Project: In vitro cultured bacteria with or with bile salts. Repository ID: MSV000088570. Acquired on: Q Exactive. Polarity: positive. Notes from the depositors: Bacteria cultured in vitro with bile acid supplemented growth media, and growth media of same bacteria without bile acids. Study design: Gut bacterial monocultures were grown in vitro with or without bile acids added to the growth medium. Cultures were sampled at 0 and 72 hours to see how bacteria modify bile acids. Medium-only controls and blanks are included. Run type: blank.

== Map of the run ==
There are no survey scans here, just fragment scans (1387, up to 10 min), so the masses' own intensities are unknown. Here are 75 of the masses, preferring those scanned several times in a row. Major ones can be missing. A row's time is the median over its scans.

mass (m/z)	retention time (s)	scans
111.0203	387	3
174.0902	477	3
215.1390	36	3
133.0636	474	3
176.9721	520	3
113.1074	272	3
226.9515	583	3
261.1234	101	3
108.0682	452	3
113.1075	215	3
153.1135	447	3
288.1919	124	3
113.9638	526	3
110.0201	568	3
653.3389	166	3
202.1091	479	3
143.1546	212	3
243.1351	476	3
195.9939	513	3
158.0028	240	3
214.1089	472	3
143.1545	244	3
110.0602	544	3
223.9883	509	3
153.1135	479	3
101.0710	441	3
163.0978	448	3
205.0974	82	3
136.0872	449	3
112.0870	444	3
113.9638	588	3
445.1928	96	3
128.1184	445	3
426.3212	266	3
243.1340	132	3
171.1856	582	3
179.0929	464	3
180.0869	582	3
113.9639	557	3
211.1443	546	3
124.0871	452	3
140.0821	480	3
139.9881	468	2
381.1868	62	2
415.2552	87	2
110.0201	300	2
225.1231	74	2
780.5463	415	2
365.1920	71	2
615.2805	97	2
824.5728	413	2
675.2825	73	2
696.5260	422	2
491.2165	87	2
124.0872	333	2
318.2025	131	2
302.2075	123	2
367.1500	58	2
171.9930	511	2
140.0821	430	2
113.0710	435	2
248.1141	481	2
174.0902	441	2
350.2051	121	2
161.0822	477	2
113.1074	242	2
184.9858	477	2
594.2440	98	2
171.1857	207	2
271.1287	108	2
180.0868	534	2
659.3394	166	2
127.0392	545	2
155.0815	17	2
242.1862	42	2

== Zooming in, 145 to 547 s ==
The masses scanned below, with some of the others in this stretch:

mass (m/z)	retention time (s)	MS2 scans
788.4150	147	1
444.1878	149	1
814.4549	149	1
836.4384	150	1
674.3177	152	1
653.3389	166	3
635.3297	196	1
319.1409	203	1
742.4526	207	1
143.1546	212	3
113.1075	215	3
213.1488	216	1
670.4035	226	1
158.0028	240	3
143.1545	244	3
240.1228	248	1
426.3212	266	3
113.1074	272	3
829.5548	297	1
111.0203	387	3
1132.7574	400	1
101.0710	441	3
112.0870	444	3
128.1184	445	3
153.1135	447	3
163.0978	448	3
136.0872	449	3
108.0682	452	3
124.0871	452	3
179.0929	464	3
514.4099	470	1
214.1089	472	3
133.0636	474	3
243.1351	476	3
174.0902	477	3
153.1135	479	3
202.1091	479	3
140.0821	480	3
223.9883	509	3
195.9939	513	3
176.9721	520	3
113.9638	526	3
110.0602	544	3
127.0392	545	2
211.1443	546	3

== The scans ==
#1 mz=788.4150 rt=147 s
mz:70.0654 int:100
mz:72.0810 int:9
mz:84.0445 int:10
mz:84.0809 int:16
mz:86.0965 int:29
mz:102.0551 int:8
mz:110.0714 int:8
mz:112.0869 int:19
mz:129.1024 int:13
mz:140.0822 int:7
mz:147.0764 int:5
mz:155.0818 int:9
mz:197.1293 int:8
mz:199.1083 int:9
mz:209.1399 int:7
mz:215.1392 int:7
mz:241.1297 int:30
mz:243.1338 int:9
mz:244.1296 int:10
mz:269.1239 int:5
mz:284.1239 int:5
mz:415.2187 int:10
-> Best ion formula, uncertain: C33H58N9O13+.
Peak formulas, by exact mass:
284.1239: C12H18N3O5+
244.1296: C10H18N3O4+
241.1297: C10H17N4O3+
215.1392: C10H19N2O3+
209.1399: C10H17N4O+
199.1083: C9H15N2O3+
197.1293: C10H17N2O2+
155.0818: C7H11N2O2+
147.0764: C5H11N2O3+
140.0822: C6H10N3O+
129.1024: C6H13N2O+
112.0869: C5H10N3+
110.0714: C5H8N3+
102.0551: C4H8NO2+
86.0965: C5H12N+
84.0809: C5H10N+
84.0445: C4H6NO+
72.0810: C4H10N+
70.0654: C4H8N+

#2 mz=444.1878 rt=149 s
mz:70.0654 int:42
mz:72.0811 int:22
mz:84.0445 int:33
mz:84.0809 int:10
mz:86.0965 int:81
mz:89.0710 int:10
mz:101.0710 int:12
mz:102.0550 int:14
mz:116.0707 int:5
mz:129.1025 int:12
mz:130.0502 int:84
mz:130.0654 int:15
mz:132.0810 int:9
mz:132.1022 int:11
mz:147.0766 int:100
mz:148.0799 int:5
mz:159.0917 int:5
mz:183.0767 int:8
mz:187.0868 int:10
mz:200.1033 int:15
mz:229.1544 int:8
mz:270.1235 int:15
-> Ion C21H26N5O6+, likely [M+H]+ of C21H25N5O6; structure open.
Peak formulas, by exact mass:
270.1235: C15H16N3O2+
229.1544: C11H21N2O3+
200.1033: C8H14N3O3+
187.0868: C11H11N2O+
183.0767: C8H11N2O3+
159.0917: C10H11N2+
147.0766: C5H11N2O3+
132.1022: C6H14NO2+
132.0810: C9H10N+
130.0654: C9H8N+
130.0502: C5H8NO3+
129.1025: C6H13N2O+
116.0707: C5H10NO2+
102.0550: C4H8NO2+
101.0710: C4H9N2O+
89.0710: C3H9N2O+
86.0965: C5H12N+
84.0809: C5H10N+
84.0445: C4H6NO+
72.0811: C4H10N+
70.0654: C4H8N+
Chance of each structure for C21H25N5O6 [M+H]+:
NC(=O)CCC(NC(=O)C(Cc1c[nH]c2ccccc12)NC(=O)C1CCC(=O)N1)C(=O)O (in silico), p=0.12
CC=C(NC(=O)C(Cc1c[nH]c2ccccc12)NC=O)C(=O)NC(CCC(N)=O)C(=O)O (in silico), p=0.03
other, p=0.85

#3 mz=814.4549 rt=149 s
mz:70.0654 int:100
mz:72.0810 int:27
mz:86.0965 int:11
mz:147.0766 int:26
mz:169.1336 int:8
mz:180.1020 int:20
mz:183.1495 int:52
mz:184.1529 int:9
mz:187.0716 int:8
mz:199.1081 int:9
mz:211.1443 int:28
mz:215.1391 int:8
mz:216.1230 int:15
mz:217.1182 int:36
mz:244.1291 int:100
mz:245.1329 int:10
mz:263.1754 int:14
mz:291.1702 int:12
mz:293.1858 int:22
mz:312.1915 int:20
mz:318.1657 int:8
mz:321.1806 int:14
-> By mass alone: 169.1336 C9H17N2O+, 147.0766 C5H11N2O3+, 86.0965 C5H12N+, 72.0810 C4H10N+, 70.0654 C4H8N+. Formula: undetermined. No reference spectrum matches.

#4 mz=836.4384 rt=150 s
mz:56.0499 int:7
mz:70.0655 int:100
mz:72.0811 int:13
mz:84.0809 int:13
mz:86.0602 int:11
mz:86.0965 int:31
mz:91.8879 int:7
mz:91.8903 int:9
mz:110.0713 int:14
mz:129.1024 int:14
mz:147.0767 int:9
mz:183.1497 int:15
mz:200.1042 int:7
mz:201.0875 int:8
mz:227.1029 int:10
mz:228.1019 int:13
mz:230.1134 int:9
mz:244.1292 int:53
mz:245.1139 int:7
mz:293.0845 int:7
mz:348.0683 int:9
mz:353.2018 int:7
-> By mass alone: 147.0767 C5H11N2O3+, 129.1024 C6H13N2O+, 110.0713 C5H8N3+, 86.0965 C5H12N+, 86.0602 C4H8NO+, 84.0809 C5H10N+, 72.0811 C4H10N+, 70.0655 C4H8N+, 56.0499 C3H6N+. Formula: undetermined. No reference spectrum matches.

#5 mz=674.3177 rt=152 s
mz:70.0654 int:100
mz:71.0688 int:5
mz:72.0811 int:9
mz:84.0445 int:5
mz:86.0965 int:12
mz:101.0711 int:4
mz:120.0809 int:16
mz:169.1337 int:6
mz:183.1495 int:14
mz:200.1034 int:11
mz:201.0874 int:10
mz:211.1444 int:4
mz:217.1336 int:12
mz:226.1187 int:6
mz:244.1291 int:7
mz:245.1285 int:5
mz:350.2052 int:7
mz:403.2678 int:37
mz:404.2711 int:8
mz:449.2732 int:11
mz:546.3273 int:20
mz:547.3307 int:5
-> By mass alone: 169.1337 C9H17N2O+, 120.0809 C8H10N+, 86.0965 C5H12N+, 72.0811 C4H10N+, 70.0654 C4H8N+. Formula: undetermined. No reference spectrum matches.

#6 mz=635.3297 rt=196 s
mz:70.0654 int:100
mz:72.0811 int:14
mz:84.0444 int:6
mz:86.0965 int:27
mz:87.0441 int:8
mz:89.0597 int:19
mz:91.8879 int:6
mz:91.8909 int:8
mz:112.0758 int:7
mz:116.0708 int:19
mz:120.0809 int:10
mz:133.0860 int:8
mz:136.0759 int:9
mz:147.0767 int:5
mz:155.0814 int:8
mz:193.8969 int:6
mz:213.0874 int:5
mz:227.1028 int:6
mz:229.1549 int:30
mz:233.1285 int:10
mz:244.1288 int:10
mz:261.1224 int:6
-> By mass alone: 155.0814 C7H11N2O2+, 147.0767 C5H11N2O3+, 136.0759 C8H10NO+, 133.0860 C6H13O3+, 120.0809 C8H10N+, 116.0708 C5H10NO2+, 112.0758 C6H10NO+, 89.0597 C4H9O2+, 87.0441 C4H7O2+, 86.0965 C5H12N+, 84.0444 C4H6NO+, 72.0811 C4H10N+, 70.0654 C4H8N+. Formula: undetermined. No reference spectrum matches.

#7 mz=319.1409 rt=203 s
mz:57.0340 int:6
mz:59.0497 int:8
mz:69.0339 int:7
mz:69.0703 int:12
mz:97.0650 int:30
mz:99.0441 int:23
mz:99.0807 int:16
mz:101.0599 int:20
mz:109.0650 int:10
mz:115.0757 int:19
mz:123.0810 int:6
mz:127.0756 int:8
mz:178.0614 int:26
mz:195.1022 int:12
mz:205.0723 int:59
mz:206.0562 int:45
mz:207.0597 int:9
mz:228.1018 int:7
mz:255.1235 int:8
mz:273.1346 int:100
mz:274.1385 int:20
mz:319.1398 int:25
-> Ion C15H19N4O4+, likely [M+H]+ of C15H18N4O4; structure open. This scan alone may not settle the call.
Peak formulas, by exact mass:
319.1398: precursor
273.1346: C14H17N4O2+
255.1235: C14H15N4O+
228.1018: C14H14NO2+
206.0562: C9H8N3O3+
205.0723: C9H9N4O2+
195.1022: C11H15O3+
178.0614: C8H8N3O2+
127.0756: C7H11O2+
123.0810: C8H11O+
115.0757: C6H11O2+
109.0650: C7H9O+
101.0599: C5H9O2+
99.0807: C6H11O+
99.0441: C5H7O2+
97.0650: C6H9O+
69.0703: C5H9+
69.0339: C4H5O+
59.0497: C3H7O+
57.0340: C3H5O+
Chance of each structure for C15H18N4O4 [M+H]+:
CCC(C)C(NC(=O)c1ccc2nc(C)[nH]c(=O)c2n1)C(=O)O (in silico), p=0.11
other, p=0.89

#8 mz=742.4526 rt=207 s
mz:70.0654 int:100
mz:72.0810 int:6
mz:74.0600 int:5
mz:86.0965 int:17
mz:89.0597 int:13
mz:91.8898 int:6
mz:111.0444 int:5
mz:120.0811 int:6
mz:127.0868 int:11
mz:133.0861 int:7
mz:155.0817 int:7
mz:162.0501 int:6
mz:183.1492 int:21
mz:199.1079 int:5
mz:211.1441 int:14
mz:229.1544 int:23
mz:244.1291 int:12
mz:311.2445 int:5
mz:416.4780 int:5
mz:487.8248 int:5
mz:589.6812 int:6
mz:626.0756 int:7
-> By mass alone: 155.0817 C7H11N2O2+, 133.0861 C6H13O3+, 127.0868 C6H11N2O+, 120.0811 C8H10N+, 89.0597 C4H9O2+, 86.0965 C5H12N+, 72.0810 C4H10N+, 70.0654 C4H8N+. Formula: undetermined. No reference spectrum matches.

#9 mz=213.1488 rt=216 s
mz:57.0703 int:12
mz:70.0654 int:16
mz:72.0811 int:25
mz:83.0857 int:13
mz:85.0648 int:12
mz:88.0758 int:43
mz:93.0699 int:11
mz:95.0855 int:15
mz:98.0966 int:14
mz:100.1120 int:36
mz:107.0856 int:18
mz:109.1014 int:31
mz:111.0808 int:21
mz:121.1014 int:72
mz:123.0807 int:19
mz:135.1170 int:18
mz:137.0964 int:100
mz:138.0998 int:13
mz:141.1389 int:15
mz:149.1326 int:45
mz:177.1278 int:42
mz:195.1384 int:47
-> Neutral losses: H2O to 195.1384, 2 H2O to 177.1278, CH2O2 + H2O to 149.1326. By mass alone: 149.1326 C11H17+, 141.1389 C8H17N2+, 137.0964 C9H13O+, 135.1170 C10H15+, 123.0807 C8H11O+, 121.1014 C9H13+, 111.0808 C7H11O+, 109.1014 C8H13+, 107.0856 C8H11+, 95.0855 C7H11+, 93.0699 C7H9+, 85.0648 C5H9O+, 83.0857 C6H11+, 57.0703 C4H9+. Formula: undetermined. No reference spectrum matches.

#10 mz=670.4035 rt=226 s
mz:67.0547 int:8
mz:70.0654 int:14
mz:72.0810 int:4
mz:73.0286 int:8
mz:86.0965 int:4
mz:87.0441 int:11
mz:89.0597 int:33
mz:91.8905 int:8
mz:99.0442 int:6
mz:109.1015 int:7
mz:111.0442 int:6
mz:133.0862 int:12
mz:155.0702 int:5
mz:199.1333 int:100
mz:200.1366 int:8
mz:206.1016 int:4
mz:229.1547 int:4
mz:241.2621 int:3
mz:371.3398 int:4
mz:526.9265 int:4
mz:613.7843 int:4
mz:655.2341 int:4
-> By mass alone: 155.0702 C8H11O3+, 133.0862 C6H13O3+, 111.0442 C6H7O2+, 109.1015 C8H13+, 99.0442 C5H7O2+, 89.0597 C4H9O2+, 87.0441 C4H7O2+, 73.0286 C3H5O2+, 70.0654 C4H8N+, 67.0547 C5H7+. Ranked ion formulas (unconfirmed): C35H57N3NaO8+ 0.10. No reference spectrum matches.

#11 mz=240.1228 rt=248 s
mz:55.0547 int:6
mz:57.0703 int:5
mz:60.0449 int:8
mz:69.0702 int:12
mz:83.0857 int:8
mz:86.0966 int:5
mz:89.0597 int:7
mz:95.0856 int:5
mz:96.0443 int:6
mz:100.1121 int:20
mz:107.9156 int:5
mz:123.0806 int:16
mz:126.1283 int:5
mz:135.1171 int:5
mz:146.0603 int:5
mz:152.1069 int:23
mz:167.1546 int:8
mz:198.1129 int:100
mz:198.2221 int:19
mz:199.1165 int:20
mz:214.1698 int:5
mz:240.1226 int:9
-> Best ion formula, uncertain: C12H18NO4+. The call may need more than this one scan.
Peak formulas, by exact mass:
240.1226: precursor
198.1129: C10H16NO3+
152.1069: C9H14NO+
146.0603: C9H8NO+
135.1171: C10H15+
126.1283: C8H16N+
123.0806: C8H11O+
100.1121: C6H14N+
96.0443: C5H6NO+
95.0856: C7H11+
89.0597: C4H9O2+
86.0966: C5H12N+
83.0857: C6H11+
69.0702: C5H9+
60.0449: C2H6NO+
57.0703: C4H9+
55.0547: C4H7+

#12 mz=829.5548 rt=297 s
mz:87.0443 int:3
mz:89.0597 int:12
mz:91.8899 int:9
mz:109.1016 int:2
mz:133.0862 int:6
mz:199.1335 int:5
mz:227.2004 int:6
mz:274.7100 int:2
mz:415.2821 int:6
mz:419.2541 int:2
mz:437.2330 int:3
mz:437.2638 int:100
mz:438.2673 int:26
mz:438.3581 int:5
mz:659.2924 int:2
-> By mass alone: 133.0862 C6H13O3+, 89.0597 C4H9O2+. Formula: undetermined. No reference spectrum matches.

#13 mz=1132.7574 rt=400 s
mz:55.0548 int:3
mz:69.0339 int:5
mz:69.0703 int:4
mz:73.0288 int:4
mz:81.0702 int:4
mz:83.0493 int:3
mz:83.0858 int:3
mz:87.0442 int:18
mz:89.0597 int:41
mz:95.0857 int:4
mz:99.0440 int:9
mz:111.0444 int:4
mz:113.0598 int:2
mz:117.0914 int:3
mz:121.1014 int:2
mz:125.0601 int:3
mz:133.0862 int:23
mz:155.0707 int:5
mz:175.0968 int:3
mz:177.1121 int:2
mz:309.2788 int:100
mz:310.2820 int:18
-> By mass alone: 155.0707 C8H11O3+, 133.0862 C6H13O3+, 99.0440 C5H7O2+, 89.0597 C4H9O2+, 87.0442 C4H7O2+. Formula: undetermined. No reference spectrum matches.

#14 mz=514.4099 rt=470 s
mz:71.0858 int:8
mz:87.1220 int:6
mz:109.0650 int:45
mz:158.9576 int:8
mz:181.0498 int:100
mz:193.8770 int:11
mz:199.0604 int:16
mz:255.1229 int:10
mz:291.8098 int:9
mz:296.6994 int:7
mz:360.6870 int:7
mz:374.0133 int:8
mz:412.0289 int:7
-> By mass alone: 109.0650 C7H9O+, 71.0858 C5H11+. Formula: undetermined. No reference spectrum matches.

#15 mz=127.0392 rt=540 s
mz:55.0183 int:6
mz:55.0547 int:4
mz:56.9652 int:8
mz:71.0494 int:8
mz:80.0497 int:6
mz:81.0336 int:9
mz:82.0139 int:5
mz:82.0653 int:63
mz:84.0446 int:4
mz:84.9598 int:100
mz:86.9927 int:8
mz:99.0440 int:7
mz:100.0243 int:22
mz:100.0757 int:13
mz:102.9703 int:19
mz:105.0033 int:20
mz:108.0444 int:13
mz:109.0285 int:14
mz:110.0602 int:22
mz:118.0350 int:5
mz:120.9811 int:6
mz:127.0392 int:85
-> Best ion formula, uncertain: C6H7O3+. This ion alone may not settle the call. Much of the strong signal is not assigned to this ion.

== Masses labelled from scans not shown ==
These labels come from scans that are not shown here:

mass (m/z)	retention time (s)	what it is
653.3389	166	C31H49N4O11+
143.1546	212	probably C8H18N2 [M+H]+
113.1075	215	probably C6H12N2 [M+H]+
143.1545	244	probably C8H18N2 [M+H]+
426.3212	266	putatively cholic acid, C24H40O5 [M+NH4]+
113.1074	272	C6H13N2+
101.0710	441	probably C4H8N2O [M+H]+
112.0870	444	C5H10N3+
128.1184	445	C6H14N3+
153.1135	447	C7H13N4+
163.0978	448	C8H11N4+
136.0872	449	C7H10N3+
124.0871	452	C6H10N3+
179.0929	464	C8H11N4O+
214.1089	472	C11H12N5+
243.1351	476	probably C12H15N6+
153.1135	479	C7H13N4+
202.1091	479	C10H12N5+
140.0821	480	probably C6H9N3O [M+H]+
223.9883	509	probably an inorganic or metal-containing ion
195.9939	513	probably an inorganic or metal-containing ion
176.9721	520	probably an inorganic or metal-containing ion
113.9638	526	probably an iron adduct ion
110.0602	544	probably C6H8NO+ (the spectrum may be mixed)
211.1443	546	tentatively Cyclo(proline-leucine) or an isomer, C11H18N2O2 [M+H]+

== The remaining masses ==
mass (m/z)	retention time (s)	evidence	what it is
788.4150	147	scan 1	tentatively C33H58N9O13+
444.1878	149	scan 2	probably C21H25N5O6 [M+H]+
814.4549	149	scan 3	unlabelled
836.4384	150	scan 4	unlabelled
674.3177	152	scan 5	unlabelled
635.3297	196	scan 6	unlabelled
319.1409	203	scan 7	probably C15H18N4O4 [M+H]+
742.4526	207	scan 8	unlabelled
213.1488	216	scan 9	unlabelled
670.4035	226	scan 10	unlabelled
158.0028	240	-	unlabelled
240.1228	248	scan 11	tentatively C12H18NO4+
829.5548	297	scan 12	unlabelled
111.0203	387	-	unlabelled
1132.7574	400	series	probably an ethoxylated polymer, one of a series 44.026 Da apart in neutral mass
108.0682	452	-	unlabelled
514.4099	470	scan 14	unlabelled
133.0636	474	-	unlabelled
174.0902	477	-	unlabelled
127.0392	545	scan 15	tentatively C6H7O3+ (the spectrum may be mixed)